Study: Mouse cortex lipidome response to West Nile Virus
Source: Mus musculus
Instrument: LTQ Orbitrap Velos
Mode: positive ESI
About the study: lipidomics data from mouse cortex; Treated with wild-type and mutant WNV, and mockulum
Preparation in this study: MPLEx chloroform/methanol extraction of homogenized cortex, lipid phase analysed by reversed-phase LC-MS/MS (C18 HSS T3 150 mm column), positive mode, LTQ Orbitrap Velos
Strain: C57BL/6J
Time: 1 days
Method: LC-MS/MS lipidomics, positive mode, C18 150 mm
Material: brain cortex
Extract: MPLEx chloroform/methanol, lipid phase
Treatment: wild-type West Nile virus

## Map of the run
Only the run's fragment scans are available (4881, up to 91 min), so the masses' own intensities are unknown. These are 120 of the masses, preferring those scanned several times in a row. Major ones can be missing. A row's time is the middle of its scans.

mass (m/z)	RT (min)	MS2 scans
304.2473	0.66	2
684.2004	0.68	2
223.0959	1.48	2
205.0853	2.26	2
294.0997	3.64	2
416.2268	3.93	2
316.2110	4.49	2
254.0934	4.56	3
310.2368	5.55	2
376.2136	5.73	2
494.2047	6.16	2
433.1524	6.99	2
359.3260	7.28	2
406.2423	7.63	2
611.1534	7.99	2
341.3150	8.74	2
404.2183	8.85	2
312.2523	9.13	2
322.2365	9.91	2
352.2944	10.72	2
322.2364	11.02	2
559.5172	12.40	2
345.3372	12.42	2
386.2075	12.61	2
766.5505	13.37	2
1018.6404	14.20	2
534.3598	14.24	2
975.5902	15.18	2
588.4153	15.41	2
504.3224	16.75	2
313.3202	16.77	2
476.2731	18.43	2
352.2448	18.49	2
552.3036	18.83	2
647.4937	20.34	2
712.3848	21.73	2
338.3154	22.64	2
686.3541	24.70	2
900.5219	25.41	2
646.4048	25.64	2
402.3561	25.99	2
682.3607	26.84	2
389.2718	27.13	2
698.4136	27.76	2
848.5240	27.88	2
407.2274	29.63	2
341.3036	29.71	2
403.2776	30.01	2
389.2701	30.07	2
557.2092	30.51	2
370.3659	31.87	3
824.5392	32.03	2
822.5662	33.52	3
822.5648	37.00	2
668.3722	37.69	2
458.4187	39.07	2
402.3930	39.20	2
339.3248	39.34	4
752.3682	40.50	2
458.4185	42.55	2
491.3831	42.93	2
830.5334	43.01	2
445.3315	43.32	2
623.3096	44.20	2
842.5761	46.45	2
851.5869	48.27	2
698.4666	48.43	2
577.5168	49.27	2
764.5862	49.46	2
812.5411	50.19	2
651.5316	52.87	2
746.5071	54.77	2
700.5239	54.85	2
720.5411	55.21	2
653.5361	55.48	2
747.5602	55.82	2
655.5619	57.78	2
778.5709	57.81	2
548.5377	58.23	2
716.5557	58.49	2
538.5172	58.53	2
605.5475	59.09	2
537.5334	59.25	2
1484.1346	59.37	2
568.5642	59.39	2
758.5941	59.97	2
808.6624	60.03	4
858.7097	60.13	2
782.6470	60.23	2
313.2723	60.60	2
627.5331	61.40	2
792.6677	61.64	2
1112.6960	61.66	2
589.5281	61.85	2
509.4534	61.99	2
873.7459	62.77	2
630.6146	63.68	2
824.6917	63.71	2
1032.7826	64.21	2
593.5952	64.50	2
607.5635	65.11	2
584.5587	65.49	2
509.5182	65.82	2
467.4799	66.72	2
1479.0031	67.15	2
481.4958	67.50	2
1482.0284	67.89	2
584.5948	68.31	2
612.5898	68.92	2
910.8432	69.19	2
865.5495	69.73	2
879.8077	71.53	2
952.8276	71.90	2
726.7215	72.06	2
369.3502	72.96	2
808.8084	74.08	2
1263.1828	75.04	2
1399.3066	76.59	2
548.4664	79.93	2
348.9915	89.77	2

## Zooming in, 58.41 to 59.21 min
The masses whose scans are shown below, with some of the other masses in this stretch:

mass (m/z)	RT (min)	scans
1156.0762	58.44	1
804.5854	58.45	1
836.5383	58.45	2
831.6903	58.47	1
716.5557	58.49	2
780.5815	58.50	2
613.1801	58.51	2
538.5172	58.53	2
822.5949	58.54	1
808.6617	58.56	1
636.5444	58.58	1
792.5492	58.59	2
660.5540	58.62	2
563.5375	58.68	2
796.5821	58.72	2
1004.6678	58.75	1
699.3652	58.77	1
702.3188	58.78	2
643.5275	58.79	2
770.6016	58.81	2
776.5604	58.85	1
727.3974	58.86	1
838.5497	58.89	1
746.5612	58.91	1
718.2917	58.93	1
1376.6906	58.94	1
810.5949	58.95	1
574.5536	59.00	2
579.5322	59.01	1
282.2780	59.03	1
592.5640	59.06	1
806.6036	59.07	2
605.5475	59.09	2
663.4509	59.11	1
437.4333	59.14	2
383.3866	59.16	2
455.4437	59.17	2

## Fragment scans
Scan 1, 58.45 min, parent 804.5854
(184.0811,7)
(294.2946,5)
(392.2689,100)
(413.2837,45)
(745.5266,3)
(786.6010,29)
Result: Ion formula probably C47H83NO7P+. Estimated probability 0.83. Likely class: Glycerophospholipids. This scan alone may not settle the call.
Assigned peaks: m/z 413.2837 C30H37O+

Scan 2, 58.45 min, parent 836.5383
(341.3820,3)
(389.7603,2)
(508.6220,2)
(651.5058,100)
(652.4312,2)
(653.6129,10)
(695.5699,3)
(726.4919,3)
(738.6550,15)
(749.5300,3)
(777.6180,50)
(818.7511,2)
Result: Tentatively the lipid PS 40:6 (C46H78NO10P, [M+H]+). This scan alone may not settle the call. Estimated probability 0.66.

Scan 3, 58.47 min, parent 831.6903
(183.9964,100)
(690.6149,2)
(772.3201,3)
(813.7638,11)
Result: Ion formula probably C47H96N2O7P+. This scan alone may not settle the call.

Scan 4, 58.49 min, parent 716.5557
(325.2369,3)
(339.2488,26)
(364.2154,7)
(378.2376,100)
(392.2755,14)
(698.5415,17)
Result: The ion is C40H79NO7P+. This scan alone may not settle the call.

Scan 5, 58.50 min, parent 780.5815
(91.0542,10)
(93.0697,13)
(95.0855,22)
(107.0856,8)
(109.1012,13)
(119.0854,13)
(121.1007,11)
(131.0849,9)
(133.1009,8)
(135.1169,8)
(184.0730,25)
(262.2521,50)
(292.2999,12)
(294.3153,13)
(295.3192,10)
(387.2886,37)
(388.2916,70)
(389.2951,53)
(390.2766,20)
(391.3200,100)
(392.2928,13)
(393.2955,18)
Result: Small ions: 135.1169 C10H15+, 133.1009 C10H13+, 131.0849 C10H11+, 121.1007 C9H13+, 119.0854 C9H11+, 109.1012 C8H13+, 107.0856 C8H11+, 95.0855 C7H11+, 93.0697 C7H9+, 91.0542 C7H7+. No formula scored well. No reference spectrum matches.

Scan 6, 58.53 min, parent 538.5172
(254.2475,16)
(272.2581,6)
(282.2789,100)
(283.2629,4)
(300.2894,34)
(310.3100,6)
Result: Ion C34H68NO3+, likely [M+H]+ of C34H67NO3; structure open. Estimated probability 0.98. Likely class: Fatty Acyls.
Candidates for C34H67NO3 [M+H]+, with the chance of each: 2-(hexadecanoylamino)ethyl hexadecanoate, CCCCCCCCCCCCCCCC(=O)NCCOC(=O)CCCCCCCCCCCCCCC 0.25 | N-hexadecanoyl-N-(2-hydroxyethyl)hexadecanamide, CCCCCCCCCCCCCCCC(=O)N(CCO)C(=O)CCCCCCCCCCCCCCC 0.06 | none of these 0.69
Assigned peaks: m/z 310.3100 C20H40NO+ | m/z 300.2894 C18H38NO2+ | m/z 283.2629 C18H35O2+ | m/z 282.2789 C18H36NO+ | m/z 272.2581 C16H34NO2+ | m/z 254.2475 C16H32NO+

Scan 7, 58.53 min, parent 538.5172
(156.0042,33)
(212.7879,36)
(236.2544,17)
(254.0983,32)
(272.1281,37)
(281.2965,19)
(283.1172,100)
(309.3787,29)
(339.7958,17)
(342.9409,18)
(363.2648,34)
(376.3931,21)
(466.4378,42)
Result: Ion formula probably C34H68NO3+.

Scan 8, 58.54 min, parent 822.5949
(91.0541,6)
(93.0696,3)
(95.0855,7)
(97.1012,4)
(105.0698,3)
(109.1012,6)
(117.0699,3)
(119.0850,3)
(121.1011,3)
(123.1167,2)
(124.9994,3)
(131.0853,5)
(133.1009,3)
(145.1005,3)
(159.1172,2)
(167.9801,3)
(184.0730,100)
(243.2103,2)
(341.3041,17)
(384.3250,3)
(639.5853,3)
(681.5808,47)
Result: Ion formula probably C47H85NO8P+. Estimated probability 0.80.
Assigned peaks: m/z 681.5808 C45H77O4+ | m/z 341.3041 C21H41O3+ | m/z 184.0730 C5H15NO4P+ | m/z 131.0853 C10H11+ | m/z 109.1012 C8H13+ | m/z 95.0855 C7H11+ | m/z 91.0541 C7H7+

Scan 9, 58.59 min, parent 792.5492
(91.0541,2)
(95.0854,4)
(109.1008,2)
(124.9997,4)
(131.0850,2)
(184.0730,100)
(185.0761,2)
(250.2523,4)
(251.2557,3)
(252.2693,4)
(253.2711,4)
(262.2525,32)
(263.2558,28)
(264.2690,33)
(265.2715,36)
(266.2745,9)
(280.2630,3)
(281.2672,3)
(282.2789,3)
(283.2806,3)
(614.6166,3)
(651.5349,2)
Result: Ion formula probably C45H79NO8P+. Estimated probability 0.52.
Assigned peaks: m/z 264.2690 C18H34N+ | m/z 262.2525 C18H32N+ | m/z 250.2523 C17H32N+ | m/z 184.0730 C5H15NO4P+ | m/z 95.0854 C7H11+

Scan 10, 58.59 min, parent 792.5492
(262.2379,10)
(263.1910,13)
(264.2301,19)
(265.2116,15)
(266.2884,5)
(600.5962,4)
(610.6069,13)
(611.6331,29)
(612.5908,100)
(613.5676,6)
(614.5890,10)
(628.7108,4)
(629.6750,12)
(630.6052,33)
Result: The ion is C45H79NO8P+. This scan alone may not settle the call. Much of the strong signal is not assigned to this ion.

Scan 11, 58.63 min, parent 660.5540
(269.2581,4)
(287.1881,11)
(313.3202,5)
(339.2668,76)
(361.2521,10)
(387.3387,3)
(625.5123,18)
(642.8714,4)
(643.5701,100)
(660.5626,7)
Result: Ion formula probably C41H74NO5+.

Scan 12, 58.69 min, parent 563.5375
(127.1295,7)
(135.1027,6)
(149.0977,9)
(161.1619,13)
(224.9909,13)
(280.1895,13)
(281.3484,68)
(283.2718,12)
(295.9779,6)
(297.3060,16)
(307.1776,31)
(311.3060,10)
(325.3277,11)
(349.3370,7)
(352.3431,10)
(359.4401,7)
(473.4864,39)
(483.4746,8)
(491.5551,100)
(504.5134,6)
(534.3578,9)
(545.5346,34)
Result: Ion formula probably C37H71O3+.

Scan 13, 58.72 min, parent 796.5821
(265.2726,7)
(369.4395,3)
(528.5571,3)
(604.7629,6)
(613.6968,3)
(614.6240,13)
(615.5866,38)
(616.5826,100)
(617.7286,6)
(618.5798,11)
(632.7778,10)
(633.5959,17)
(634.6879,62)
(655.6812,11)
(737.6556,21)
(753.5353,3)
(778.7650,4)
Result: Ion formula probably C45H83NO8P+. Estimated probability 0.56.
Assigned peaks: m/z 618.5798 C40H76NO3+ | m/z 616.5826 C44H74N+ | m/z 614.6240 C42H80NO+

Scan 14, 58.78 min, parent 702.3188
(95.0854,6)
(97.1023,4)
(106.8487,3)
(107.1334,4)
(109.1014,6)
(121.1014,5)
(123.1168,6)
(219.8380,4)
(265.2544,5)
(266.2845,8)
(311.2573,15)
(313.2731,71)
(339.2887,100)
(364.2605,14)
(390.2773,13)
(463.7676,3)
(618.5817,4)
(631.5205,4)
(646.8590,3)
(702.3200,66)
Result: Small ions: 123.1168 C9H15+, 109.1014 C8H13+, 95.0854 C7H11+. Formula candidates: C47H44NO5+ 0.21; C31H54NNaO13P+ 0.20. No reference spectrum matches.

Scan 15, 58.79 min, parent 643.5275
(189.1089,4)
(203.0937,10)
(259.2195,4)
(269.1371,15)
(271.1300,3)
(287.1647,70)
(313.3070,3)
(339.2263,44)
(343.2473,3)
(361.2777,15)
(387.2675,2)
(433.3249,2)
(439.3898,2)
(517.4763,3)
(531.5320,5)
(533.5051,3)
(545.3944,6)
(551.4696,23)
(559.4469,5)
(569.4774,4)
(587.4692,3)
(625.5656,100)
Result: The ion is C41H71O5+. This scan alone may not settle the call. Much of the strong signal is not assigned to this ion.

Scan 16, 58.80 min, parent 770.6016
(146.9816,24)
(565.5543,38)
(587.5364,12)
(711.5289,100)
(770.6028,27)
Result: Ion C42H86NNaO7P+, likely [M+Na]+ of C42H86NO7P; structure open. Estimated probability 0.87. Likely class: Glycerophospholipids.
Assigned peaks: m/z 770.6028 precursor | m/z 711.5289 C39H77NaO7P+ | m/z 587.5364 C37H72NaO3+ | m/z 565.5543 C37H73O3+ | m/z 146.9816 C2H5NaO4P+

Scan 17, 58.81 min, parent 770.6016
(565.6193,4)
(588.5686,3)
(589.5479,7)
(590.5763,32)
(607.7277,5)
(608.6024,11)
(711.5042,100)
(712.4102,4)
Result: The ion is C42H86NNaO7P+. This scan alone may not settle the call. Much of the strong signal is not assigned to this ion.

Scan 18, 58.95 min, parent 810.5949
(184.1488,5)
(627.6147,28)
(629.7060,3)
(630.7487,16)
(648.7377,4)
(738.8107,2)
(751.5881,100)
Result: Tentatively the lipid PC 38:4 (C46H84NO8P, [M+H]+). This scan alone may not settle the call. Estimated probability 0.58.
Assigned peaks: m/z 751.5881 C44H82NO6P+•

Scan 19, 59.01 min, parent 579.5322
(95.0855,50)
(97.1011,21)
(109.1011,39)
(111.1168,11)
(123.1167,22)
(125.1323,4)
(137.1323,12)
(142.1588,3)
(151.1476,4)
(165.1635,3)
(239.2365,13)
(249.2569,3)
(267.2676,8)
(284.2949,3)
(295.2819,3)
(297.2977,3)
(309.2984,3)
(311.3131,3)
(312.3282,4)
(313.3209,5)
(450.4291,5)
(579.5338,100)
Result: Ion formula probably C37H71O4+.
Assigned peaks: m/z 579.5338 precursor | m/z 267.2676 C18H35O+ | m/z 249.2569 C18H33+ | m/z 239.2365 C16H31O+ | m/z 165.1635 C12H21+ | m/z 151.1476 C11H19+ | m/z 137.1323 C10H17+ | m/z 125.1323 C9H17+ | m/z 123.1167 C9H15+ | m/z 111.1168 C8H15+ | m/z 109.1011 C8H13+ | m/z 97.1011 C7H13+ | m/z 95.0855 C7H11+

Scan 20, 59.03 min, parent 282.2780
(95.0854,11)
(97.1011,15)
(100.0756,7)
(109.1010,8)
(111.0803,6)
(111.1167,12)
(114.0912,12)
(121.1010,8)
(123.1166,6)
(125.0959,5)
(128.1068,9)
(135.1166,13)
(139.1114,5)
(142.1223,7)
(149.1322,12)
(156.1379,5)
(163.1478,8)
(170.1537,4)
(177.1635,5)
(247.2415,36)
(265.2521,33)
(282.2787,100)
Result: Tentatively the lipid FA 18:1 amide (C18H35NO, [M+H]+). Estimated probability 0.53.
Assigned peaks: m/z 282.2787 precursor | m/z 265.2521 C18H33O+ | m/z 247.2415 C18H31+ | m/z 170.1537 C10H20NO+ | m/z 156.1379 C9H18NO+ | m/z 149.1322 C11H17+ | m/z 142.1223 C8H16NO+ | m/z 139.1114 C9H15O+ | m/z 135.1166 C10H15+ | m/z 128.1068 C7H14NO+ | m/z 125.0959 C8H13O+ | m/z 123.1166 C9H15+ | m/z 121.1010 C9H13+ | m/z 114.0912 C6H12NO+ | m/z 111.1167 C8H15+ | m/z 111.0803 C7H11O+ | m/z 109.1010 C8H13+ | m/z 100.0756 C5H10NO+ | m/z 97.1011 C7H13+ | m/z 95.0854 C7H11+

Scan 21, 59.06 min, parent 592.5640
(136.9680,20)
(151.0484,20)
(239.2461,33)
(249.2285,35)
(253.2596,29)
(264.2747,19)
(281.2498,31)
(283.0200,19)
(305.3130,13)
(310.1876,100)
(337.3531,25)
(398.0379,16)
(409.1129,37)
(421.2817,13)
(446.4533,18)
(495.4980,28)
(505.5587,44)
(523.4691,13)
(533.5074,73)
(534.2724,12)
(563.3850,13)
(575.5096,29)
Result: Ion formula probably C38H74NO3+.

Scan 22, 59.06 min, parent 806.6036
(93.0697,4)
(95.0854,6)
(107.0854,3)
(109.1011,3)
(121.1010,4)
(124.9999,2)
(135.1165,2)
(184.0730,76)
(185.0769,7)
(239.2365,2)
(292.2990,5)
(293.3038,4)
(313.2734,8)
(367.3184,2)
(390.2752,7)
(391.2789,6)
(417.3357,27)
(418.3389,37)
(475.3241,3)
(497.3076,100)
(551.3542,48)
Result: Ion formula probably C47H85NO7P+. This scan alone may not settle the call.

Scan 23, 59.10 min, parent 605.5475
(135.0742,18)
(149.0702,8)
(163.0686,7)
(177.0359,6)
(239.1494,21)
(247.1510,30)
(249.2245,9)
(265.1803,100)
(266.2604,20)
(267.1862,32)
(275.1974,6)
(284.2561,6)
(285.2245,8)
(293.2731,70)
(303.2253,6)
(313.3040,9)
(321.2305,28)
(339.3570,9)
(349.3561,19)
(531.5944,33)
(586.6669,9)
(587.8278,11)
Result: The ion is C39H73O4+. This scan alone may not settle the call.

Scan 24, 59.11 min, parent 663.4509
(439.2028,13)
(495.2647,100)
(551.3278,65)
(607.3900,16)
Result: Likely Tris(2,4-di-tert-butylphenyl)phosphate, CC(C)(C)c1ccc(OP(=O)(Oc2ccc(C(C)(C)C)cc2C(C)(C)C)Oc2ccc(C(C)(C)C)cc2C(C)(C)C)c(C(C)(C)C)c1 (C42H63O4P, [M+H]+). Estimated probability 0.80. Likely class: Organic phosphoric acids and derivatives.
Candidates for C42H63O4P [M+H]+, with the chance of each: Tris(2,4-di-tert-butylphenyl)phosphate, CC(C)(C)c1ccc(OP(=O)(Oc2ccc(C(C)(C)C)cc2C(C)(C)C)Oc2ccc(C(C)(C)C)cc2C(C)(C)C)c(C(C)(C)C)c1 0.80 | tris(3,5-ditert-butylphenyl) phosphate, CC(C)(C)c1cc(OP(=O)(Oc2cc(C(C)(C)C)cc(C(C)(C)C)c2)Oc2cc(C(C)(C)C)cc(C(C)(C)C)c2)cc(C(C)(C)C)c1 0.04 | none of these 0.16
Assigned peaks: m/z 607.3900 C38H56O4P+ | m/z 551.3278 C34H48O4P+ | m/z 495.2647 C30H40O4P+ | m/z 439.2028 C26H32O4P+

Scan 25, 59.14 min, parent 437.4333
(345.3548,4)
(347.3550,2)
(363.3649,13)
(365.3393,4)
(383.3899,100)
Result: Ion formula probably C29H57O2+. Another ion of the same compound would help confirm this.

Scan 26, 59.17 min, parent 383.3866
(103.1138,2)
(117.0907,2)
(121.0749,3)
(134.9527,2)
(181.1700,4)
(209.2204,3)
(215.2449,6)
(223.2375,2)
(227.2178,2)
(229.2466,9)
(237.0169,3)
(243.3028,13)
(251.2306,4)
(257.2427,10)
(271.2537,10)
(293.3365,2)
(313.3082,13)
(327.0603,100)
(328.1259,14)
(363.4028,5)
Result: Ion formula probably C25H51O2+. This scan alone may not settle the call. Much of the strong signal is not assigned to this ion.

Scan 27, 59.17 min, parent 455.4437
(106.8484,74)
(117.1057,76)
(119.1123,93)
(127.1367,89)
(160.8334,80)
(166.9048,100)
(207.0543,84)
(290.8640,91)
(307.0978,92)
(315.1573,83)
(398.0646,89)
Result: Ion formula probably C29H59O3+. This scan alone may not settle the call.

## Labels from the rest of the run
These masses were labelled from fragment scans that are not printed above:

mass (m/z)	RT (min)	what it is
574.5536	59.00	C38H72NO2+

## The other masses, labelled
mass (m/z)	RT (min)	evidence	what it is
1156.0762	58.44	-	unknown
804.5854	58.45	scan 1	tentatively C47H83NO7P+
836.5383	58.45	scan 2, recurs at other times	tentatively PS 40:6, C46H78NO10P [M+H]+ (perhaps background, or a peak's tail)
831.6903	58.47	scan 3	tentatively C47H96N2O7P+
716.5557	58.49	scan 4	probably C40H79NO7P+
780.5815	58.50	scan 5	unknown
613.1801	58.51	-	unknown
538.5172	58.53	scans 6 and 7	probably C34H67NO3 [M+H]+
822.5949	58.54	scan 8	tentatively C47H85NO8P+
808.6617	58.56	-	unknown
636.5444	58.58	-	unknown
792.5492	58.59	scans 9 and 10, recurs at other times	tentatively C45H79NO8P+ (perhaps background, or a peak's tail)
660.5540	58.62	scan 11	tentatively C41H74NO5+
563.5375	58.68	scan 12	tentatively C37H71O3+
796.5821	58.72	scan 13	tentatively C45H83NO8P+
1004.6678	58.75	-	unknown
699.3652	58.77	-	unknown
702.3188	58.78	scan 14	unknown
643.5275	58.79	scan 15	probably C41H71O5+ (the spectrum may be mixed)
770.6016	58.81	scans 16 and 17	probably C42H86NO7P [M+Na]+
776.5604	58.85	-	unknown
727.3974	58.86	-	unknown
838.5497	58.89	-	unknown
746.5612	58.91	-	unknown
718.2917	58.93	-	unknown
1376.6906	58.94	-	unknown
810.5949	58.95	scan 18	tentatively PC 38:4, C46H84NO8P [M+H]+
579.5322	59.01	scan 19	tentatively C37H71O4+
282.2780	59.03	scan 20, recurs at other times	tentatively FA 18:1 amide, C18H35NO [M+H]+, usually a lab contaminant (perhaps background, or a peak's tail)
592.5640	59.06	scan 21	tentatively C38H74NO3+
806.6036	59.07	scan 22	tentatively C47H85NO7P+
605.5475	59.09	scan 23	probably C39H73O4+
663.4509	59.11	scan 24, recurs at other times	likely Tris(2,4-di-tert-butylphenyl)phosphate, C42H63O4P [M+H]+, usually a lab contaminant (perhaps background, or a peak's tail)
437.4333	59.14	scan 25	tentatively C29H57O2+
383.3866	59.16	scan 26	tentatively C25H51O2+ (the spectrum may be mixed)
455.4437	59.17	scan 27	tentatively C29H59O3+